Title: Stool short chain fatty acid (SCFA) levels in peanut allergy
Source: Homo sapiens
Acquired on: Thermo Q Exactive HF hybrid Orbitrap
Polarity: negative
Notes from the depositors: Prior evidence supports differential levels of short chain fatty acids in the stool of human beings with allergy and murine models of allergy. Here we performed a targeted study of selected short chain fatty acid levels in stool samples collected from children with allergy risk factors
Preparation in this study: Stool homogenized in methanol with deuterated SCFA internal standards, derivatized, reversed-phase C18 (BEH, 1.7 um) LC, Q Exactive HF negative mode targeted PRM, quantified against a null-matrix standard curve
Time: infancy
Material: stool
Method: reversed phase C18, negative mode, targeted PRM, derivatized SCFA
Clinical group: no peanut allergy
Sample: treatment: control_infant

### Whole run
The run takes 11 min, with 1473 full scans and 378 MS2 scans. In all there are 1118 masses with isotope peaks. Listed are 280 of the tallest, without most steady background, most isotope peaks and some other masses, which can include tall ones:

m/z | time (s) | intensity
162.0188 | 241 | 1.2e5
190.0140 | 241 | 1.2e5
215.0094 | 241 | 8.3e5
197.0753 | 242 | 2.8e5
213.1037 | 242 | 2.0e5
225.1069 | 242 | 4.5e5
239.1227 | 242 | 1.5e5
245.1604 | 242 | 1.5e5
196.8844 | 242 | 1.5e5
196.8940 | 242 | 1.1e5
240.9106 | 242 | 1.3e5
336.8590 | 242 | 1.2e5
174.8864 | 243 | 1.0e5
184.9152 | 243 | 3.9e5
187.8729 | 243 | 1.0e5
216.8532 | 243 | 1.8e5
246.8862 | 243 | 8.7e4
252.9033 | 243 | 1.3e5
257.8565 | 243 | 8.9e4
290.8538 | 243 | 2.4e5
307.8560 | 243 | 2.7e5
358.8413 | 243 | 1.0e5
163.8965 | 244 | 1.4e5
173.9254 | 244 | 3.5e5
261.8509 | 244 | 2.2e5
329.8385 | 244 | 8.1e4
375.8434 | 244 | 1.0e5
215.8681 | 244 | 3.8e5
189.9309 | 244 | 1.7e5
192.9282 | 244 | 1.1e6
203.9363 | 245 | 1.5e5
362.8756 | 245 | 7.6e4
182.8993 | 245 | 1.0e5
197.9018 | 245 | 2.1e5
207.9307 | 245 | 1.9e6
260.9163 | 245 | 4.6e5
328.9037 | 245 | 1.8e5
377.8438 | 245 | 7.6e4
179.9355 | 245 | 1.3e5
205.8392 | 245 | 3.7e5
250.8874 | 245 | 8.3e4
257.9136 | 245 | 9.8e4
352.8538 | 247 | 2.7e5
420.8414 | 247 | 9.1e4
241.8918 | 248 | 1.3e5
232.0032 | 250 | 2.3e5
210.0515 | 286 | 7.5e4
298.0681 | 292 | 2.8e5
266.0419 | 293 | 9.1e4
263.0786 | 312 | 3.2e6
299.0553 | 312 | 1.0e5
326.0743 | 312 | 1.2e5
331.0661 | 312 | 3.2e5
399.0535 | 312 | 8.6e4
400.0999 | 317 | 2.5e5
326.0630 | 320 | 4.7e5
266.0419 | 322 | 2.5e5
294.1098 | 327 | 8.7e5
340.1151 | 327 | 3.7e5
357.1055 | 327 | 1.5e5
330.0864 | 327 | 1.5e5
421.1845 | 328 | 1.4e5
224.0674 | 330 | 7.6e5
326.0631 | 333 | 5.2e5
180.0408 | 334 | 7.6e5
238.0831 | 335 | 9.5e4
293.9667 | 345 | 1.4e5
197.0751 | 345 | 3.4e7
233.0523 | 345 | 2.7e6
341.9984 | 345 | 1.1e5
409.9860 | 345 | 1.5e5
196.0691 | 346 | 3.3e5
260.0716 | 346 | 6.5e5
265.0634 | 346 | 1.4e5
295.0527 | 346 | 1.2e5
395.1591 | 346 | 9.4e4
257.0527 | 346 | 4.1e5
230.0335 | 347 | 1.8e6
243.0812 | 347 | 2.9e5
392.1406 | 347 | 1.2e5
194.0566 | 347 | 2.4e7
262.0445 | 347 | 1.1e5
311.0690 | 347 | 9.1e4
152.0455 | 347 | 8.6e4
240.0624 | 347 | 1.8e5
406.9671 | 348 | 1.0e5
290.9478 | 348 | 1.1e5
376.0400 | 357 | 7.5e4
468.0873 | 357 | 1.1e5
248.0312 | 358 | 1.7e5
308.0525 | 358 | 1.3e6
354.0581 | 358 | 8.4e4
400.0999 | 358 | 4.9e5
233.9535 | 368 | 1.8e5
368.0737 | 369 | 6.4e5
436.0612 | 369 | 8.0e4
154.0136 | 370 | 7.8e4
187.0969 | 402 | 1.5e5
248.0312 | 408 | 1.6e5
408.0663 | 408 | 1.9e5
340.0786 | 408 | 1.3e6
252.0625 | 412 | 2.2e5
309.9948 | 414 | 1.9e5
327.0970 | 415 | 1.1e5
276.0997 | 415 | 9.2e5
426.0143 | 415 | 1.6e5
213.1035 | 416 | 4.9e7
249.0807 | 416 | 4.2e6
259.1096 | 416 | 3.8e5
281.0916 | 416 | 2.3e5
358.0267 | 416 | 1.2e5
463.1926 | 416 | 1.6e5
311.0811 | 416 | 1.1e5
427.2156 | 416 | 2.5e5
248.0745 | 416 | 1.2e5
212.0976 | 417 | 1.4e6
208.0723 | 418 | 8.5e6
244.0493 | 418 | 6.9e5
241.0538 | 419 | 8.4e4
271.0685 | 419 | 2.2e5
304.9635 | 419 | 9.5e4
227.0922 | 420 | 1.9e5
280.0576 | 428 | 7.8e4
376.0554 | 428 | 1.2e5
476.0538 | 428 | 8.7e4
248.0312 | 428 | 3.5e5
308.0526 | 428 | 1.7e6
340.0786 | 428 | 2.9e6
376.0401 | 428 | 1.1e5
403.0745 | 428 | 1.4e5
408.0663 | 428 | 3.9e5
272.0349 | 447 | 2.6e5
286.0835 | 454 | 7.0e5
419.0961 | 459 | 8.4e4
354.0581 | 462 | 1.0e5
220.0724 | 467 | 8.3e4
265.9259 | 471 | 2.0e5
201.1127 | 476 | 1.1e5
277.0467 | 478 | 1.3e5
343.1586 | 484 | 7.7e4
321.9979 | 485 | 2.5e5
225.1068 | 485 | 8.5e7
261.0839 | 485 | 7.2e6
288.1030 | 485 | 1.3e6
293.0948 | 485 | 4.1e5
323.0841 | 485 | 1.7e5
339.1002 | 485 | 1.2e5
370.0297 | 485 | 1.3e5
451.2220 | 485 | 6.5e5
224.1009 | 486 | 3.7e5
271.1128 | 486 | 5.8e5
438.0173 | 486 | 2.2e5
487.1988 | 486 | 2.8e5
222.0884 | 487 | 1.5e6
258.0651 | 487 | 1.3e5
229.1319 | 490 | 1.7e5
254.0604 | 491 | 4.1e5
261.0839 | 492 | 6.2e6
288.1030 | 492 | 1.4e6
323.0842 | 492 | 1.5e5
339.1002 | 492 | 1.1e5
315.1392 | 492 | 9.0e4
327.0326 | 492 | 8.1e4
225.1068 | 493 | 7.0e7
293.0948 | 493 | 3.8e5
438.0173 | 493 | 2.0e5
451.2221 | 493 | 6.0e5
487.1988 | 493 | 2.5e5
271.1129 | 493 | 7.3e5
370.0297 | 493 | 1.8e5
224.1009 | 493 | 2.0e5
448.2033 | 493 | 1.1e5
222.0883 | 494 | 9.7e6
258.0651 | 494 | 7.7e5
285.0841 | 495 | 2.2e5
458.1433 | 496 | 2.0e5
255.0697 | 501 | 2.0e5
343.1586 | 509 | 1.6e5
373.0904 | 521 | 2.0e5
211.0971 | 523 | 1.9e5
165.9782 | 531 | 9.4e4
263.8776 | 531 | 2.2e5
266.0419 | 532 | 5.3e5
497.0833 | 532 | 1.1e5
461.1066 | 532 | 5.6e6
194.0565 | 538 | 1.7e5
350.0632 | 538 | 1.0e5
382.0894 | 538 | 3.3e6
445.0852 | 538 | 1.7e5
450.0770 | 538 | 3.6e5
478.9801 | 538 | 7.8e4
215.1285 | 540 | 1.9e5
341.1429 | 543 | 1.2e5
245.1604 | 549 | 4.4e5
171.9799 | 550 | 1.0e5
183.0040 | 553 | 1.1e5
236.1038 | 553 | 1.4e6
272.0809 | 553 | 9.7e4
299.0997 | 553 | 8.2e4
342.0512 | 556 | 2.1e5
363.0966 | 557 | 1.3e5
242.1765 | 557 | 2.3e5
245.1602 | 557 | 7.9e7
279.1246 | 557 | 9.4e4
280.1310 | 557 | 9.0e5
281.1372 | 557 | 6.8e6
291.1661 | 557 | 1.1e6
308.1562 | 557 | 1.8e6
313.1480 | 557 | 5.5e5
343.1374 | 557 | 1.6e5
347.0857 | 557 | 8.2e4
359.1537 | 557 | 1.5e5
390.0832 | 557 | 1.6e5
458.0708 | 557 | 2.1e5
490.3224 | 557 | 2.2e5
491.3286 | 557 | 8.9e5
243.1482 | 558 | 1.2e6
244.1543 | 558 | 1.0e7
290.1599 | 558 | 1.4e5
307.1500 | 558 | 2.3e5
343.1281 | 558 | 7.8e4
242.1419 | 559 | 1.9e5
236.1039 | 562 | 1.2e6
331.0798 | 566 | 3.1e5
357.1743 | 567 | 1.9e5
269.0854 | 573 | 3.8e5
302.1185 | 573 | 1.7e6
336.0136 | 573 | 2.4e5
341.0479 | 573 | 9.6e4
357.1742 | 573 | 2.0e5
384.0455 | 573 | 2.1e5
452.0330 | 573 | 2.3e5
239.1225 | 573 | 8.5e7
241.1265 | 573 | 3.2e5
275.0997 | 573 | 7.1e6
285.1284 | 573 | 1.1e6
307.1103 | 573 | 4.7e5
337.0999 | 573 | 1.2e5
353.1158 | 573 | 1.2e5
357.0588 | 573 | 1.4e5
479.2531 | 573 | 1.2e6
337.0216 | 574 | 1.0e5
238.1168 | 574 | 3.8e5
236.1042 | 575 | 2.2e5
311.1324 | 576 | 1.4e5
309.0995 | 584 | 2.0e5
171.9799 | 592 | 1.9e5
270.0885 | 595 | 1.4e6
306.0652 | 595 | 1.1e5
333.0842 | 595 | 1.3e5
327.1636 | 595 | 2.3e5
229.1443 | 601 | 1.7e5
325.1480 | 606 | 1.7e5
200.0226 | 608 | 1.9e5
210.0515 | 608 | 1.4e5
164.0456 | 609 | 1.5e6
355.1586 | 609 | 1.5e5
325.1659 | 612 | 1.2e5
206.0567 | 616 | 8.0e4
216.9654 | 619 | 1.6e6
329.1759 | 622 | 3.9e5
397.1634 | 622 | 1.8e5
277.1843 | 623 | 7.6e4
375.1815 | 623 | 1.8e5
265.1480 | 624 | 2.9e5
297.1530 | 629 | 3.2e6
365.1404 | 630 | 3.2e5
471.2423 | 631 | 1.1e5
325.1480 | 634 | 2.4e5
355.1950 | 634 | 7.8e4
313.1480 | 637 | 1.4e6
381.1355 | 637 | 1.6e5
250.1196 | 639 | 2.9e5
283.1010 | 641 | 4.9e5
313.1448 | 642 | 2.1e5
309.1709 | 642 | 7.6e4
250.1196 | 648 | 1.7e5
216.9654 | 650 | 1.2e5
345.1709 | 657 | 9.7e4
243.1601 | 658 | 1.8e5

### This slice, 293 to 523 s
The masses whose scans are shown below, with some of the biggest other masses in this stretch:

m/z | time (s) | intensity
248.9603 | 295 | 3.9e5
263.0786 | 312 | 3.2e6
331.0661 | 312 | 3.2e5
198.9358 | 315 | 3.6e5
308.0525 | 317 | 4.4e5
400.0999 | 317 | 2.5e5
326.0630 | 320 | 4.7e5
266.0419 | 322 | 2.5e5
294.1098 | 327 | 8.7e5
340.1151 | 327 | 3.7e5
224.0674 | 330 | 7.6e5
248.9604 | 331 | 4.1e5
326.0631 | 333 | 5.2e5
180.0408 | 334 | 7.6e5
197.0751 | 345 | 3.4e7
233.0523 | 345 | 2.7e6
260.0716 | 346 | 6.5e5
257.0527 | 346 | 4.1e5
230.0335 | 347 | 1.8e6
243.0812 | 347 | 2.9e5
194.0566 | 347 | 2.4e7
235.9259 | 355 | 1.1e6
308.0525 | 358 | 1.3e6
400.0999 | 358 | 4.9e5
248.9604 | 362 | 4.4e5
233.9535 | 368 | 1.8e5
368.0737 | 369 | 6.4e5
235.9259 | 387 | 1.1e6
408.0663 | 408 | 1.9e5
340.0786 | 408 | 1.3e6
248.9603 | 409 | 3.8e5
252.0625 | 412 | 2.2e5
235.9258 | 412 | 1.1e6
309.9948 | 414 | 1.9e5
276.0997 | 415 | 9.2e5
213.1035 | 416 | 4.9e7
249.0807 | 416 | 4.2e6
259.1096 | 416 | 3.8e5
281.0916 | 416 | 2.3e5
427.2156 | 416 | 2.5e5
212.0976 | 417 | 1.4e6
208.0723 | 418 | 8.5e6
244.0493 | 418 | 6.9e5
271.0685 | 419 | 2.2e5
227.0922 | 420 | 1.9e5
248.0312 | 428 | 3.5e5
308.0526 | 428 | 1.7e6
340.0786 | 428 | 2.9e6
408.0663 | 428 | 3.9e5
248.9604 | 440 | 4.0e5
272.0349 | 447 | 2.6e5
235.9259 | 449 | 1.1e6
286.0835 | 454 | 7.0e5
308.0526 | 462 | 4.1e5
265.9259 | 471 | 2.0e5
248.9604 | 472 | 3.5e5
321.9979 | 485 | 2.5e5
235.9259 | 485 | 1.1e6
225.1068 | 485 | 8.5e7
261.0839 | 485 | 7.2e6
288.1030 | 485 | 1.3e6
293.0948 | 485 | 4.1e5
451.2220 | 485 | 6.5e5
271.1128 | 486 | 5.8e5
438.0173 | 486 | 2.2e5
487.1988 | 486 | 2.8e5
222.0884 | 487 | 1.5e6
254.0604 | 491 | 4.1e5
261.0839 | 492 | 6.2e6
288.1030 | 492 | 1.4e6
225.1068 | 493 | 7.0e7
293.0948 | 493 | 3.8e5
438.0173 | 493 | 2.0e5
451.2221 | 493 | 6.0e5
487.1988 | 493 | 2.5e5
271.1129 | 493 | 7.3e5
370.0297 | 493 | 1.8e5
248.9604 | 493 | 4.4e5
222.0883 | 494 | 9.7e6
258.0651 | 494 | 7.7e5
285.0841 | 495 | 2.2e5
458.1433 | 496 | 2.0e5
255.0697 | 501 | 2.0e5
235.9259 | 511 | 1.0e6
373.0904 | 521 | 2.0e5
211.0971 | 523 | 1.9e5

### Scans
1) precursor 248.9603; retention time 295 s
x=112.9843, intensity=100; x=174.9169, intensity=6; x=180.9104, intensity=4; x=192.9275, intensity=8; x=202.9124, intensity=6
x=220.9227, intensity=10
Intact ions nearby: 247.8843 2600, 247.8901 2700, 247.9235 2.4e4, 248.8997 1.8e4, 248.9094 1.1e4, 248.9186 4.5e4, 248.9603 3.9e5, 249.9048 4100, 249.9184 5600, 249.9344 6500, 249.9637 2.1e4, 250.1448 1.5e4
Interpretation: Likely inorganic or metal-containing ion. Confidence 0.80.

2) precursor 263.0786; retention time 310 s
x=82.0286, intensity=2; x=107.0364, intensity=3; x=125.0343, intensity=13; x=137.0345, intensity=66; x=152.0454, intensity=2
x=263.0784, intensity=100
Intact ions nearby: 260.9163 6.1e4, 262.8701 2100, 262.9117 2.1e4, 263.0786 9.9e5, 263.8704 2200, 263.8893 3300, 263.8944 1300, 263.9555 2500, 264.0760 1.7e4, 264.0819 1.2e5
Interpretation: C11H11N4O4-; most likely C11H12N4O4 as [M-H]-. No structure assigned. Confidence 0.85.
Annotated peaks:
- 125.0343 C5H5N2O2-
- 137.0345 C6H5N2O2-
- 263.0784 C11H11N4O4- (precursor)
Chance of each structure for C11H12N4O4 [M-H]-:
- N'-(4-nitrophenyl)-5-oxopyrrolidine-2-carbohydrazide, O=C1CCC(C(=O)NNc2ccc([N+](=O)[O-])cc2)N1 (0.38)
- other (0.62)

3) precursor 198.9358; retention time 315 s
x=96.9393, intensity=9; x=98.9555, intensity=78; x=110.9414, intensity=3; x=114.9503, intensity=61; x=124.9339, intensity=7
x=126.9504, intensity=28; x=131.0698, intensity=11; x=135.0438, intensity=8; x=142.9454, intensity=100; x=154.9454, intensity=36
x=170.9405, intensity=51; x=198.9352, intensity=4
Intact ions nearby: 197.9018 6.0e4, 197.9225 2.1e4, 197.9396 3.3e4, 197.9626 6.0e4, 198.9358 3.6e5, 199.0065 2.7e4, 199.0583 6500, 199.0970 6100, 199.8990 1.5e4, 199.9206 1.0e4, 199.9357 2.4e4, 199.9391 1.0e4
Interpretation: Likely inorganic or metal-containing ion. Confidence 0.80.

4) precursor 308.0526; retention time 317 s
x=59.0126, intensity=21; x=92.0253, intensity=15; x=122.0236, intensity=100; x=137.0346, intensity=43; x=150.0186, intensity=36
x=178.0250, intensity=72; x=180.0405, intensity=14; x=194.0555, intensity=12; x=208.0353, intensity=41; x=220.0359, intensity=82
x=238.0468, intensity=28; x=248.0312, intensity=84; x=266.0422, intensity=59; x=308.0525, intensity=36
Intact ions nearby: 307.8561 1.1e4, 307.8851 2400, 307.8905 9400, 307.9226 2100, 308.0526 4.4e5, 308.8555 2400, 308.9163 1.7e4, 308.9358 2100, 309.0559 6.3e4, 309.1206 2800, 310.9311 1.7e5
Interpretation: Best ion formula, uncertain: C12H10N3O7-. Confidence 0.51.
Annotated peaks:
- 92.0253 C4H2N3-
- 122.0236 C6H4NO2-
- 137.0346 C6H5N2O2-
- 150.0186 C7H4NO3-
- 178.0250 C7H4N3O3-
- 180.0405 C7H6N3O3-
- 194.0555 C8H8N3O3-
- 208.0353 C8H6N3O4-
- 220.0359 C9H6N3O4- (loss of C3H4O3)
- 238.0468 C9H8N3O5- (loss of C3H2O2)
- 248.0312 C10H6N3O5- (loss of C2H4O2)
- 308.0525 C12H10N3O7- (precursor)

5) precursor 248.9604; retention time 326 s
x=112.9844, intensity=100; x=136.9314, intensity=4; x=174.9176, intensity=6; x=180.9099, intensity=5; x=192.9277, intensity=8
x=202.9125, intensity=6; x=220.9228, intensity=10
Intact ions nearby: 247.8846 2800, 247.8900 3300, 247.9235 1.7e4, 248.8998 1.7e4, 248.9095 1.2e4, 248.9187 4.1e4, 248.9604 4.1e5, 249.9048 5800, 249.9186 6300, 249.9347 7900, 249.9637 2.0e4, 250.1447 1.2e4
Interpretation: Likely inorganic or metal-containing ion. Confidence 0.80.

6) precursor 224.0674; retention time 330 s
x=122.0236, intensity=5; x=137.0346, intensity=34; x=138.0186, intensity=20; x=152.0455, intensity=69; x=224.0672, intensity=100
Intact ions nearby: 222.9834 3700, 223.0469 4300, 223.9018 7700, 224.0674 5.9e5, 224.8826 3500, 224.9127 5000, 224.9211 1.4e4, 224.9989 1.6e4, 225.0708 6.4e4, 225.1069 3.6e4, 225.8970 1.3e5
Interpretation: Likely 2-hydroxy-N'-(4-nitrophenyl)propanehydrazide, CC(O)C(=O)NNc1ccc([N+](=O)[O-])cc1 (C9H11N3O4, [M-H]-). Confidence 0.72.
Annotated peaks:
- 122.0236 C6H4NO2-
- 137.0346 C6H5N2O2- (loss of C3H5NO2)
- 138.0186 C6H4NO3- (loss of C3H6N2O)
- 152.0455 C6H6N3O2- (loss of C3H4O2)
- 224.0672 C9H10N3O4- (precursor)
Chance of each structure for C9H11N3O4 [M-H]-:
- 2-hydroxy-N'-(4-nitrophenyl)propanehydrazide, CC(O)C(=O)NNc1ccc([N+](=O)[O-])cc1 (0.72)
- other (0.28)

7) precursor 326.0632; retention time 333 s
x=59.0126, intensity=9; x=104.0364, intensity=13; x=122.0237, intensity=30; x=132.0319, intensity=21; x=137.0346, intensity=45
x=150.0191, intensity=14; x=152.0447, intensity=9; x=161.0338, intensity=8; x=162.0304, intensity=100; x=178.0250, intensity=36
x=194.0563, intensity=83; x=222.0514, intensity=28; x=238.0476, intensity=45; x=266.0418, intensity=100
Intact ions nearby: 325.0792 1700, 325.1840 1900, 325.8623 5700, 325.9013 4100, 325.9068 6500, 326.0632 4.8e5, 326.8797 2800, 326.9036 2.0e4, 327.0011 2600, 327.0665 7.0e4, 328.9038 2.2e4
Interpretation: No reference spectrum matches. Ranked ion formulas (unconfirmed): C13H16N3O3S2- 0.62; C12H12N3O8- 0.14. Top candidate: [M-H]- of C13H17N3O3S2. Under C13H16N3O3S2-: fragments: 266.0418 C11H12N3OS2-, 238.0476 C10H12N3S2-, 194.0563 C8H8N3O3-, 178.0250 C7H4N3O3-, 162.0304 C7H4N3O2-, 150.0191 C7H4NO3-, 137.0346 C6H5N2O2-, 122.0237 C6H4NO2-. Mass differences fit C2H4O2 to 266.0418.

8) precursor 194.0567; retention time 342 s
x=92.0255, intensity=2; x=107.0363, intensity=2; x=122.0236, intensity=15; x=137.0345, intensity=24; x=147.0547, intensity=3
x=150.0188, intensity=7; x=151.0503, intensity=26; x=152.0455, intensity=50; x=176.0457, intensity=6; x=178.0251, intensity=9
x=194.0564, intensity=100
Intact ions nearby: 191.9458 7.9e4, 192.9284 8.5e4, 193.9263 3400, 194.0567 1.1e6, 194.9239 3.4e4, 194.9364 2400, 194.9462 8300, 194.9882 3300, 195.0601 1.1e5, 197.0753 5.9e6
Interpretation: Composition C8H8N3O3-; not identified further. May be an in-source fragment. Confidence 1.00.
Annotated peaks:
- 122.0236 C6H4NO2- (loss of C2H4N2O)
- 137.0345 C6H5N2O2- (loss of C2H3NO)
- 150.0188 C7H4NO3- (loss of CH4N2)
- 151.0503 C7H7N2O2- (loss of HNCO)
- 152.0455 C6H6N3O2- (loss of C2H2O)
- 176.0457 C8H6N3O2- (loss of H2O)
- 178.0251 C7H4N3O3- (loss of CH4)
- 194.0564 C8H8N3O3- (precursor)

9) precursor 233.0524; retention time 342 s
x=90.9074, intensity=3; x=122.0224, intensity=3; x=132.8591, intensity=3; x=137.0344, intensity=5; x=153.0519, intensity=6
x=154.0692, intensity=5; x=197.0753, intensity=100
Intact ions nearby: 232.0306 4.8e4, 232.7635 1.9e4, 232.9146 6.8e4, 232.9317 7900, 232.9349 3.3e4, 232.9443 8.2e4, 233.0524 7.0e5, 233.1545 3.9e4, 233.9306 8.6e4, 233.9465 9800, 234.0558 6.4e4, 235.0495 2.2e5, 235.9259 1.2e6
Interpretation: Best ion formula, uncertain: C9H14ClN2OS-. This scan alone may not settle the call. Confidence 0.83.
Annotated peaks:
- 154.0692 C8H12NS- (loss of CH2ClNO)
- 197.0753 C9H13N2OS- (loss of HCl)

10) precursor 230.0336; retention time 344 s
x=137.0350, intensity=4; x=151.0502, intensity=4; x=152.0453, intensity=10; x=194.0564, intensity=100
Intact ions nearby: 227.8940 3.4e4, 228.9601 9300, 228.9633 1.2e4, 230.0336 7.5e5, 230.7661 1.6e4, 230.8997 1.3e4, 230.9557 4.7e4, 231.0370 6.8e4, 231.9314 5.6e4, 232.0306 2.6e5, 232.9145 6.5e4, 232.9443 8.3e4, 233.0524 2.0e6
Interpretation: Elutes with scan 8, and the two masses fit one molecule, C8H9N3O3, as [M-H]- there and [M+Cl]- here. [M+Cl]- of C8H9N3O3; best candidate, uncertain: N'-(4-nitrophenyl)acetohydrazide, CC(=O)NNc1ccc([N+](=O)[O-])cc1. Confidence 0.54.
Annotated peaks:
- 151.0502 C7H7N2O2- (loss of CH2ClNO)
- 152.0453 C6H6N3O2- (loss of C2H3ClO)
- 194.0564 C8H8N3O3- (loss of HCl)
Chance of each structure for C8H9N3O3 [M+Cl]-:
- N'-(4-nitrophenyl)acetohydrazide, CC(=O)NNc1ccc([N+](=O)[O-])cc1 (0.54)
- other (0.46)

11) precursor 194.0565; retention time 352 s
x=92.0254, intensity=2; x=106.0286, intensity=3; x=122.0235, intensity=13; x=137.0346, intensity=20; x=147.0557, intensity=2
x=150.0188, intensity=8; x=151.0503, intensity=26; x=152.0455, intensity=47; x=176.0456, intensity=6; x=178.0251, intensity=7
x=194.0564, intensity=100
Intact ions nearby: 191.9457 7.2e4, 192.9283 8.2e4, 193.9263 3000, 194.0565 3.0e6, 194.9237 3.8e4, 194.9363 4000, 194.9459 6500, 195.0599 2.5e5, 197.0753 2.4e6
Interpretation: Appears at about the same time as scan 10, and the two masses fit one molecule, C8H9N3O3, as [M+Cl]- there and [M-H]- here. [M-H]- of C8H9N3O3; a weak lead is N'-(4-nitrophenyl)acetohydrazide, CC(=O)NNc1ccc([N+](=O)[O-])cc1 or something close to it. Confidence 0.51.
Annotated peaks:
- 92.0254 C4H2N3-
- 106.0286 C6H4NO- (loss of C2H4N2O2)
- 122.0235 C6H4NO2- (loss of C2H4N2O)
- 137.0346 C6H5N2O2- (loss of C2H3NO)
- 150.0188 C7H4NO3- (loss of CH4N2)
- 151.0503 C7H7N2O2- (loss of HNCO)
- 152.0455 C6H6N3O2- (loss of C2H2O)
- 176.0456 C8H6N3O2- (loss of H2O)
- 178.0251 C7H4N3O3- (loss of CH4)
- 194.0564 C8H8N3O3- (precursor)
Chance of each structure for C8H9N3O3 [M-H]-:
- N'-(4-nitrophenyl)acetohydrazide, CC(=O)NNc1ccc([N+](=O)[O-])cc1 (0.33)
- other (0.67)

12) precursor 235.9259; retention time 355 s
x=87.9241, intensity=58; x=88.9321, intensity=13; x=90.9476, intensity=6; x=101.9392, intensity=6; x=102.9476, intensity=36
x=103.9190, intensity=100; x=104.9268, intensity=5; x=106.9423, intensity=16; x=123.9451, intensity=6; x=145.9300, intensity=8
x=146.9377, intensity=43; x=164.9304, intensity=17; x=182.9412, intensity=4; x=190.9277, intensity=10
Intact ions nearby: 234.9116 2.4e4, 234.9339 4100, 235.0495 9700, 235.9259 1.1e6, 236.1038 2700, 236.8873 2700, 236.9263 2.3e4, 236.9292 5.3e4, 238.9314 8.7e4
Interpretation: Likely inorganic or metal-containing ion. Confidence 0.80.

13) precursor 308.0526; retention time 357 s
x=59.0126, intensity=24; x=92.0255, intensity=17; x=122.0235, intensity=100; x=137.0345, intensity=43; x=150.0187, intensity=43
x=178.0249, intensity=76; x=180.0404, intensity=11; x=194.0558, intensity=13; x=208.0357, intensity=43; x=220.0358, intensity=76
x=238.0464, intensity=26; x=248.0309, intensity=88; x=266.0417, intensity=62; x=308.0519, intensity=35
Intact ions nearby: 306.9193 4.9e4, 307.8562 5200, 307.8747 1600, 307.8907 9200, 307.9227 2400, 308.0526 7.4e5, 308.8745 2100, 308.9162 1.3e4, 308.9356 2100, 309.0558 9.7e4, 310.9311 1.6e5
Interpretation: Best ion formula, uncertain: C12H10N3O7-. Confidence 0.51.
Annotated peaks:
- 92.0255 C4H2N3-
- 122.0235 C6H4NO2-
- 137.0345 C6H5N2O2-
- 150.0187 C7H4NO3-
- 178.0249 C7H4N3O3-
- 180.0404 C7H6N3O3-
- 194.0558 C8H8N3O3-
- 208.0357 C8H6N3O4-
- 220.0358 C9H6N3O4- (loss of C3H4O3)
- 238.0464 C9H8N3O5- (loss of C3H2O2)
- 248.0309 C10H6N3O5- (loss of C2H4O2)
- 266.0417 C10H8N3O6- (loss of C2H2O)
- 308.0519 C12H10N3O7- (precursor)

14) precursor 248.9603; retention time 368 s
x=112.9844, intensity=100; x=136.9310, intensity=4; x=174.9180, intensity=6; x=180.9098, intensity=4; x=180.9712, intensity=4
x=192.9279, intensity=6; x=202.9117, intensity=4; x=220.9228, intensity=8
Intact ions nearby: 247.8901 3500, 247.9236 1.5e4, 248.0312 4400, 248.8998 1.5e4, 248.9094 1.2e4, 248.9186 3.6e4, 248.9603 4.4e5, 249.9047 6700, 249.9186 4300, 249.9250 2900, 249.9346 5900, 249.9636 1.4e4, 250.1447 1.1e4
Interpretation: Likely inorganic or metal-containing ion. Confidence 0.80.

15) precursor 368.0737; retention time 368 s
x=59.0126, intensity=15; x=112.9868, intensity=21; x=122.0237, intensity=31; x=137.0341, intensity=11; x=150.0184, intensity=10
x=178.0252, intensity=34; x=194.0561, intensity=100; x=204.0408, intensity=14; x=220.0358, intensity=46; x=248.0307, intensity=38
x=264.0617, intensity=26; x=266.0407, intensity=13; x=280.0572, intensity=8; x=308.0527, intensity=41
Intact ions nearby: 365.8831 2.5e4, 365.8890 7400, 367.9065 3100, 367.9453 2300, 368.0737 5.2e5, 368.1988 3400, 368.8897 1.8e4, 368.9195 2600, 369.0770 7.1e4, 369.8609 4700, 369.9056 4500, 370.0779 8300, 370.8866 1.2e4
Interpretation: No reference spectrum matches. No formula scored well. Mass differences fit C2H4O2 to 308.0527.

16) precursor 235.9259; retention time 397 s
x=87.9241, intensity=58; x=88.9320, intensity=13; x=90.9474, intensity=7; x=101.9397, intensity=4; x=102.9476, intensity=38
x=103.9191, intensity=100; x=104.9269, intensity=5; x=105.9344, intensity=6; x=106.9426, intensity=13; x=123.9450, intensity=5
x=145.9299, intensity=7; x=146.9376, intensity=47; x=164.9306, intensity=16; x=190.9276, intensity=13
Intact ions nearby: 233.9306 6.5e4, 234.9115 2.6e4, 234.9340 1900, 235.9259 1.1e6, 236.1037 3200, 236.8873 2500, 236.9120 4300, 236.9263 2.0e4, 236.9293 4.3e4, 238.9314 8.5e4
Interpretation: Likely inorganic or metal-containing ion. Confidence 0.80.

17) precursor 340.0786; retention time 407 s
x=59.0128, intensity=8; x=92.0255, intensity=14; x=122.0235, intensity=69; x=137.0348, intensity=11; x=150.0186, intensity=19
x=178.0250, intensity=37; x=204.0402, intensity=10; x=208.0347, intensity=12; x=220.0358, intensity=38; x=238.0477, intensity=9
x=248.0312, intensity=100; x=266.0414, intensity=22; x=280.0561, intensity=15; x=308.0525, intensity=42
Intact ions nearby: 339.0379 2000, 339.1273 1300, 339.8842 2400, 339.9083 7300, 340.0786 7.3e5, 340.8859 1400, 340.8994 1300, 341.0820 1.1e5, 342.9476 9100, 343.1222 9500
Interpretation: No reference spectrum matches. No formula scored well. Mass differences fit CH4O to 308.0525, C2H4O2 to 280.0561, C6H10O5 to 178.0250.

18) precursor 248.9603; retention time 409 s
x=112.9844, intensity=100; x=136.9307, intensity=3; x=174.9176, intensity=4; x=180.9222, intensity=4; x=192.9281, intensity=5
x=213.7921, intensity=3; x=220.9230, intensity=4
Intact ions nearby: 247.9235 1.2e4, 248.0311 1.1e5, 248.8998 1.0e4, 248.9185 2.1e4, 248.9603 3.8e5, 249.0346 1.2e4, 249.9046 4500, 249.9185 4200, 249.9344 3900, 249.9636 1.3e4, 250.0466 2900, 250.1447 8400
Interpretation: Likely inorganic or metal-containing ion. Confidence 0.80.

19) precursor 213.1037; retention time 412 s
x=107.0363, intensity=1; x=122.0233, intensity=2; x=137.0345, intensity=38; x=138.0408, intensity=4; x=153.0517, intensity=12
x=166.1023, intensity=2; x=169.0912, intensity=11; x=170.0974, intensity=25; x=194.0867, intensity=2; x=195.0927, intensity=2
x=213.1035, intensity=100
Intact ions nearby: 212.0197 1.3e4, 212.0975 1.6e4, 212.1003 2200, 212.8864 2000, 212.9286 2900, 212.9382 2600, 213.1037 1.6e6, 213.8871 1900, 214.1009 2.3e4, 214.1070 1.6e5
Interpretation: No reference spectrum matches. No formula scored well. Mass differences fit HNCO to 170.0974.

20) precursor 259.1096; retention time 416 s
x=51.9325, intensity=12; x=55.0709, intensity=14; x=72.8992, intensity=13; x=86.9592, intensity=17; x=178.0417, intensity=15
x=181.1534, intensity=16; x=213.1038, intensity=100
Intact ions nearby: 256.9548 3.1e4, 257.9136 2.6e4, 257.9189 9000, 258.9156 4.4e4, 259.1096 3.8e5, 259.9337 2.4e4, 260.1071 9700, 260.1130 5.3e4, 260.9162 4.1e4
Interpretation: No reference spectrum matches. Ranked ion formulas (unconfirmed): C12H20O4P- 0.16. Mass differences fit CH2O2 to 213.1038.

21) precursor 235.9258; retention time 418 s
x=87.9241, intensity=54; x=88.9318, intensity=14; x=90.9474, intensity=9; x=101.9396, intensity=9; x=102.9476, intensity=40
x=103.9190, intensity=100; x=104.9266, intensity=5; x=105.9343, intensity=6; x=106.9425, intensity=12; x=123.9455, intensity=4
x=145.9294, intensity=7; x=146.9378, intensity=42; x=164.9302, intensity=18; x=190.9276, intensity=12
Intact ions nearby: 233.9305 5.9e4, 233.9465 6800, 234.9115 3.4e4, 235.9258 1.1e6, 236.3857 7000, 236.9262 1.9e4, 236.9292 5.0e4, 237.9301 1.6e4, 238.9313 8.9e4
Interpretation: Likely inorganic or metal-containing ion. Confidence 0.80.

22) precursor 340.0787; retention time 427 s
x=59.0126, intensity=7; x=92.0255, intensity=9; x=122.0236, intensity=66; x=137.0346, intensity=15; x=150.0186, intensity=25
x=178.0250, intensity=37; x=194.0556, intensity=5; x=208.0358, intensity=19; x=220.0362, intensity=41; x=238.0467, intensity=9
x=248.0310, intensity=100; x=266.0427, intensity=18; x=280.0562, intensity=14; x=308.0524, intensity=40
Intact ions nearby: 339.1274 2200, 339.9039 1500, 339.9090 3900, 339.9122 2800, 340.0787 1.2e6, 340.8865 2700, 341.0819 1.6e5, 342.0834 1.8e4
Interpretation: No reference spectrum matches. No formula scored well. Mass differences fit CH4O to 308.0524, C2H4O2 to 280.0562, C5H8O4 to 208.0358, C6H10O5 to 178.0250.

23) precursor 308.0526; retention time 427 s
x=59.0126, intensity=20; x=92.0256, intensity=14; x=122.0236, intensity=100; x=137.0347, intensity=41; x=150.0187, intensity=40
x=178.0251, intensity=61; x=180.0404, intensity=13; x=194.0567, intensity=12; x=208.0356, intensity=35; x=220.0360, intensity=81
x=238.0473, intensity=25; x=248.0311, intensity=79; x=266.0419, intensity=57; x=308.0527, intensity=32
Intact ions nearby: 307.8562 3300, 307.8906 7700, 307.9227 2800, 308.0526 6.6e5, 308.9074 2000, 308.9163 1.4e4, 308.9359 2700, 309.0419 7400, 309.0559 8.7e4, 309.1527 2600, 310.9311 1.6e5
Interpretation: Best ion formula, uncertain: C12H10N3O7-. Confidence 0.51.
Annotated peaks:
- 92.0256 C4H2N3-
- 122.0236 C6H4NO2-
- 137.0347 C6H5N2O2-
- 150.0187 C7H4NO3-
- 178.0251 C7H4N3O3-
- 180.0404 C7H6N3O3-
- 194.0567 C8H8N3O3-
- 208.0356 C8H6N3O4-
- 220.0360 C9H6N3O4- (loss of C3H4O3)
- 238.0473 C11H10O6-•
- 248.0311 C10H6N3O5- (loss of C2H4O2)
- 308.0527 C12H10N3O7- (precursor)

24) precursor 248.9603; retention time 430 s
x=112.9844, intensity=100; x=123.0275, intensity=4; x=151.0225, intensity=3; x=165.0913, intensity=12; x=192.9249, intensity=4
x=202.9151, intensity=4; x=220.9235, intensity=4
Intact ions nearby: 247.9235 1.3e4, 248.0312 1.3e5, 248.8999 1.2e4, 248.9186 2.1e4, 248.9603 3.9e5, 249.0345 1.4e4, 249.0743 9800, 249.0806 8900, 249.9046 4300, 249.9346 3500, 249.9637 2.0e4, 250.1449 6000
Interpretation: Likely inorganic or metal-containing ion. Confidence 0.80.

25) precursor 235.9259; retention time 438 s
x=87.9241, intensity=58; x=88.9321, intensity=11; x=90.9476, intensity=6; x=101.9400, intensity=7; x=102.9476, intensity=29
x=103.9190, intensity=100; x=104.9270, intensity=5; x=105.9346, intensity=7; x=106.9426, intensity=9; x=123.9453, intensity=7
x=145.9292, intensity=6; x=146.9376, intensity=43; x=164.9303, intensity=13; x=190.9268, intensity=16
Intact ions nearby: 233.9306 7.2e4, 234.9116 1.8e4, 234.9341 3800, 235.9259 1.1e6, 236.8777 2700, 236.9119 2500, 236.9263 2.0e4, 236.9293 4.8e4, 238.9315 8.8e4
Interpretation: Likely inorganic or metal-containing ion. Confidence 0.80.

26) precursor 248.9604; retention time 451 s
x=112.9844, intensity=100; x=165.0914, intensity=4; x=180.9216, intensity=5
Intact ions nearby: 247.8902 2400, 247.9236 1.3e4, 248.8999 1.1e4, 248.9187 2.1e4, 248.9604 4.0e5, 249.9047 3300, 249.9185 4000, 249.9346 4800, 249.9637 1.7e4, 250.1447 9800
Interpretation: Likely inorganic or metal-containing ion. Confidence 0.80.

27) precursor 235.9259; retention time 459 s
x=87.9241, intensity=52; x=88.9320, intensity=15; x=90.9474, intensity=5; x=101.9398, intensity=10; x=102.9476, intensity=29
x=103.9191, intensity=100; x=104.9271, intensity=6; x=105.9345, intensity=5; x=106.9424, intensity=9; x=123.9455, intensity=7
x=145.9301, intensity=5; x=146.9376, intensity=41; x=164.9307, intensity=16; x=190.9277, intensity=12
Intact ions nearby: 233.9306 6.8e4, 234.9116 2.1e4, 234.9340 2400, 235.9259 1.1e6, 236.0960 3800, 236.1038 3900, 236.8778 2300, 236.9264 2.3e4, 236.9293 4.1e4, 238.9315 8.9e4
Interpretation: Likely inorganic or metal-containing ion. Confidence 0.80.

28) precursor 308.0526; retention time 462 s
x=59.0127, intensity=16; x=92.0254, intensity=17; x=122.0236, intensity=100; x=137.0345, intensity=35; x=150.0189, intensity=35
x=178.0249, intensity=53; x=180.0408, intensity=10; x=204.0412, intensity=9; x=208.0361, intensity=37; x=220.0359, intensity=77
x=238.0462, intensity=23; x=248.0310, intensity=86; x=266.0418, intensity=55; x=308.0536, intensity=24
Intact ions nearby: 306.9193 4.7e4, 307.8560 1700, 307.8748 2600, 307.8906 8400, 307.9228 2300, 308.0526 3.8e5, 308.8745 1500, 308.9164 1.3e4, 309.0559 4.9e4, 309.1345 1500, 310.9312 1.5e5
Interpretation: Best ion formula, uncertain: C12H10N3O7-. Confidence 0.51.
Annotated peaks:
- 92.0254 C4H2N3-
- 122.0236 C6H4NO2-
- 137.0345 C6H5N2O2-
- 150.0189 C7H4NO3-
- 178.0249 C7H4N3O3-
- 180.0408 C7H6N3O3-
- 204.0412 C9H6N3O3-
- 208.0361 C8H6N3O4-
- 220.0359 C9H6N3O4- (loss of C3H4O3)
- 238.0462 C9H8N3O5- (loss of C3H2O2)
- 248.0310 C10H6N3O5- (loss of C2H4O2)
- 308.0536 C12H10N3O7- (precursor)

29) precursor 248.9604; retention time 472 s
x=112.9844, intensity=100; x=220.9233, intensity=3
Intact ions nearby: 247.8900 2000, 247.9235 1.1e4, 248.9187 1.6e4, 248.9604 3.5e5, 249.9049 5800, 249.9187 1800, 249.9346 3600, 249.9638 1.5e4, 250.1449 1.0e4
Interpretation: Reads as salt cluster ion (C4H4O8Na3-). This scan alone may not settle the call. Confidence 0.95.

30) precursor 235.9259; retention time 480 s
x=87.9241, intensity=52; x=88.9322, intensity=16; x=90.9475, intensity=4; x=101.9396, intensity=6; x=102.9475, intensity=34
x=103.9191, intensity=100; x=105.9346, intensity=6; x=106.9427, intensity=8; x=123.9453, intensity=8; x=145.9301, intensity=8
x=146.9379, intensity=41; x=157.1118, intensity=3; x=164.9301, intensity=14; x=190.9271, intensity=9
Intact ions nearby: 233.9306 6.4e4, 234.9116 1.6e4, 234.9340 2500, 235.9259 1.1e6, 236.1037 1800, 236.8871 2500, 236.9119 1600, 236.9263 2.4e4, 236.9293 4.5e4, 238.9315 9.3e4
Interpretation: Likely inorganic or metal-containing ion. Confidence 0.80.

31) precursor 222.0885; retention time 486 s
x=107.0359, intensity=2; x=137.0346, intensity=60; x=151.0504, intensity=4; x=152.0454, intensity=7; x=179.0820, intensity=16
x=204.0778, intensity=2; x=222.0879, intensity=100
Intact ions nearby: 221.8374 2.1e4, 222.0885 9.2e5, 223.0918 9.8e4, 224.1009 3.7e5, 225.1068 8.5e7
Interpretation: C10H12N3O3-; most likely C10H13N3O3 as [M-H]-. No structure assigned. Confidence 0.98. Likely class: Benzene and substituted derivatives.
Annotated peaks:
- 137.0346 C6H5N2O2- (loss of C4H7NO)
- 151.0504 C7H7N2O2- (loss of C3H5NO)
- 152.0454 C6H6N3O2- (loss of C4H6O)
- 179.0820 C9H11N2O2- (loss of HNCO)
- 222.0879 C10H12N3O3- (precursor)
Chance of each structure for C10H13N3O3 [M-H]-:
- N'-(4-nitrophenyl)butanehydrazide, CCCC(=O)NNc1ccc([N+](=O)[O-])cc1 (0.11)
- 2-methyl-N'-(3-nitrophenyl)propanehydrazide, CC(C)C(=O)NNc1cccc([N+](=O)[O-])c1 (0.05)
- CC(C)C(=O)NNc1ccc([N+](=O)[O-])cc1 (in silico) (0.03)
- other (0.81)

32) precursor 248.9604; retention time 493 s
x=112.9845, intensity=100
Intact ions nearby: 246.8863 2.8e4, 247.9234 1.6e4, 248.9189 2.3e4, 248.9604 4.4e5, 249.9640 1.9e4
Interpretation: Likely inorganic or metal-containing ion. Confidence 0.65.

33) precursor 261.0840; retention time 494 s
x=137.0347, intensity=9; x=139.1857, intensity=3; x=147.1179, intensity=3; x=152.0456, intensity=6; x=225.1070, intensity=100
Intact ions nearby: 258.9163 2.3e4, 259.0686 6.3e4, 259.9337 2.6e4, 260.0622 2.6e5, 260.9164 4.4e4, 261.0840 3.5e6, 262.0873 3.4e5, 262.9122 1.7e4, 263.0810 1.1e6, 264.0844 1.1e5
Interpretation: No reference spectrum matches. No formula scored well. Mass differences fit HCl to 225.1070.

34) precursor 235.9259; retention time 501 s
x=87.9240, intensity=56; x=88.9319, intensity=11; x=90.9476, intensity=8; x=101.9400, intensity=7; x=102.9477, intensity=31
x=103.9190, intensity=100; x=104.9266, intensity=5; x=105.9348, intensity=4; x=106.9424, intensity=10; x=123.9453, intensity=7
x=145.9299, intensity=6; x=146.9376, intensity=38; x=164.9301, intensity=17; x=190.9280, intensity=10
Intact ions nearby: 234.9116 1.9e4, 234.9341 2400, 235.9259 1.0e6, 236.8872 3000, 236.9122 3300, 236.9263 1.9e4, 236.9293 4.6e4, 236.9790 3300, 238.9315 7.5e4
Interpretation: Likely inorganic or metal-containing ion. Confidence 0.80.

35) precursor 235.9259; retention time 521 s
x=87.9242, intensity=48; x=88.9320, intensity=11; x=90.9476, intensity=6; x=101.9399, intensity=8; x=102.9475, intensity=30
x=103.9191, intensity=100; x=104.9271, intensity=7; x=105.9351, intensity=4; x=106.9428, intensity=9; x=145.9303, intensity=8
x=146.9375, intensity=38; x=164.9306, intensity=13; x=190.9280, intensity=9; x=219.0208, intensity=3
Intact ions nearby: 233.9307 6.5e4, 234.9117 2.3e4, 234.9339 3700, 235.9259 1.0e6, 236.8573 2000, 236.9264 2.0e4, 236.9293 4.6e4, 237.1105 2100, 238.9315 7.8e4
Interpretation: Likely inorganic or metal-containing ion. Confidence 0.80.

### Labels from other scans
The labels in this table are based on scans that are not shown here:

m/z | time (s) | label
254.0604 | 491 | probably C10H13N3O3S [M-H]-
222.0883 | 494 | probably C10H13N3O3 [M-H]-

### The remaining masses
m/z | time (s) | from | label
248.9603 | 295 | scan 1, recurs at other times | probably an inorganic or metal-containing ion (perhaps background, or a peak's tail)
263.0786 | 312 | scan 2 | probably C11H12N4O4 [M-H]-
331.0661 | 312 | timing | probably [M-H+HCOONa]- of the molecule that gives 263.0786 (C11H12N4O4)
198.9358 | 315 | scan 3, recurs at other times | probably an inorganic or metal-containing ion (perhaps background, or a peak's tail)
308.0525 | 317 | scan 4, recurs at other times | tentatively C12H10N3O7- (perhaps background, or a peak's tail)
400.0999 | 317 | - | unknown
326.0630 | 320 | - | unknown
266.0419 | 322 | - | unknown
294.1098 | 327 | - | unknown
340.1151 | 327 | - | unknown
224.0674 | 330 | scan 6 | likely 2-hydroxy-N'-(4-nitrophenyl)propanehydrazide, C9H11N3O4 [M-H]-
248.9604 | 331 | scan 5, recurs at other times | probably an inorganic or metal-containing ion (perhaps background, or a peak's tail)
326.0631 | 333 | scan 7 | unknown
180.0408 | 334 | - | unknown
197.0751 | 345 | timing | probably [M-H]- of the molecule that gives 233.0523 (tentatively C9H14N2OS)
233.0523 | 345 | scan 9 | tentatively C9H14ClN2OS-, which with 197.0751, 243.0812 and 260.0716 fits [M+Cl]- of C9H14N2OS
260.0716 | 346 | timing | probably [M+NO3]- of the molecule that gives 233.0523 (tentatively C9H14N2OS)
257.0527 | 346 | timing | probably [M+NO3]- of the molecule that gives 194.0566 (tentatively N'-(4-nitrophenyl)acetohydrazide or an isomer)
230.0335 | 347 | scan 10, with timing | probably [M+Cl]- of the molecule that gives 194.0566 (tentatively N'-(4-nitrophenyl)acetohydrazide or an isomer)
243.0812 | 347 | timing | probably [M+HCOO]- of the molecule that gives 233.0523 (tentatively C9H14N2OS)
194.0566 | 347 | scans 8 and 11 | tentatively N'-(4-nitrophenyl)acetohydrazide or an isomer, C8H9N3O3 [M-H]-
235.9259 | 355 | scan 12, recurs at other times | probably an inorganic or metal-containing ion (perhaps background, or a peak's tail)
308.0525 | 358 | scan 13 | tentatively C12H10N3O7-
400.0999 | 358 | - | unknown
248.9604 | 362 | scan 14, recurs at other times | probably an inorganic or metal-containing ion (perhaps background, or a peak's tail)
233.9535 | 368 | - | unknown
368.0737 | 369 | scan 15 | unknown
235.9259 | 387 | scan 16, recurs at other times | probably an inorganic or metal-containing ion (perhaps background, or a peak's tail)
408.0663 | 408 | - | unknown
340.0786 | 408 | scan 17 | unknown
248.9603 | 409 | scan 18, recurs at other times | probably an inorganic or metal-containing ion (perhaps background, or a peak's tail)
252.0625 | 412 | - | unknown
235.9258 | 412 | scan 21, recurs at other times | probably an inorganic or metal-containing ion (perhaps background, or a peak's tail)
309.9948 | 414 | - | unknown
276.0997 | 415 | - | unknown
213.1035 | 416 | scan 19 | unknown
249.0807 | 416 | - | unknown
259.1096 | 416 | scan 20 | unknown
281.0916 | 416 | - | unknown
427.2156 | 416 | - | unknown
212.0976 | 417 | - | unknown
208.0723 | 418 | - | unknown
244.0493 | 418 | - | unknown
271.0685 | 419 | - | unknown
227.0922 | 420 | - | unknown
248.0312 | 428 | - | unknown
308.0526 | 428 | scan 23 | tentatively C12H10N3O7-
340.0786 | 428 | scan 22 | unknown
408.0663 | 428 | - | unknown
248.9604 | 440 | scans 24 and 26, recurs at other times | probably an inorganic or metal-containing ion (perhaps background, or a peak's tail)
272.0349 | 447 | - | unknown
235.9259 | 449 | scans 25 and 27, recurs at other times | probably an inorganic or metal-containing ion (perhaps background, or a peak's tail)
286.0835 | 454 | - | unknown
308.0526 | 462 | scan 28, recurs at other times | tentatively C12H10N3O7- (perhaps background, or a peak's tail)
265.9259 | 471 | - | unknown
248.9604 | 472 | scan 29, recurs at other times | probably a salt cluster ion (perhaps background, or a peak's tail)
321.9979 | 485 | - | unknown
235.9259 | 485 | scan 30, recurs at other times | probably an inorganic or metal-containing ion (perhaps background, or a peak's tail)
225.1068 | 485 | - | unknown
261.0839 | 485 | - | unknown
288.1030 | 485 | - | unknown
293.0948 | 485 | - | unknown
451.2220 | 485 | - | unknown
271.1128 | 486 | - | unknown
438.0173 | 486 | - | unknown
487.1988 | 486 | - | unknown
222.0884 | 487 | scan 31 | probably C10H13N3O3 [M-H]-
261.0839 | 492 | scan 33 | unknown
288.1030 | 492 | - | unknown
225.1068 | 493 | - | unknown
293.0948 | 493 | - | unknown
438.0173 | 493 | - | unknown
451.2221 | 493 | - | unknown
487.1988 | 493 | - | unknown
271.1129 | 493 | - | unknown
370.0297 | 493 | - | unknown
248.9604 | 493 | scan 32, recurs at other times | probably an inorganic or metal-containing ion (perhaps background, or a peak's tail)
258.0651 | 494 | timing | probably [M+Cl]- of the molecule that gives 222.0883 (C10H13N3O3)
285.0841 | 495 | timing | probably [M+NO3]- of the molecule that gives 222.0883 (C10H13N3O3)
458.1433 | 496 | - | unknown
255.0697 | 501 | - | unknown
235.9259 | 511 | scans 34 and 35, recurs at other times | probably an inorganic or metal-containing ion (perhaps background, or a peak's tail)
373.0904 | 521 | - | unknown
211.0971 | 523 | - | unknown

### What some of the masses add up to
- At 312 s, 2 masses probably come from one molecule, C11H12N4O4: 263.0786 [M-H]- and 331.0661 [M-H+HCOONa]-.
- At 345 s, 4 masses probably come from one molecule, C9H14N2OS: 233.0523 [M+Cl]-, 197.0751 [M-H]-, 243.0812 [M+HCOO]- and 260.0716 [M+NO3]-.
- At 347 s, 3 masses probably come from one molecule, tentatively N'-(4-nitrophenyl)acetohydrazide or an isomer (C8H9N3O3): 194.0566 [M-H]-, 230.0335 [M+Cl]- and 257.0527 [M+NO3]-.
- At 494 s, 3 masses probably come from one molecule, C10H13N3O3: 222.0883 [M-H]-, 258.0651 [M+Cl]- and 285.0841 [M+NO3]-.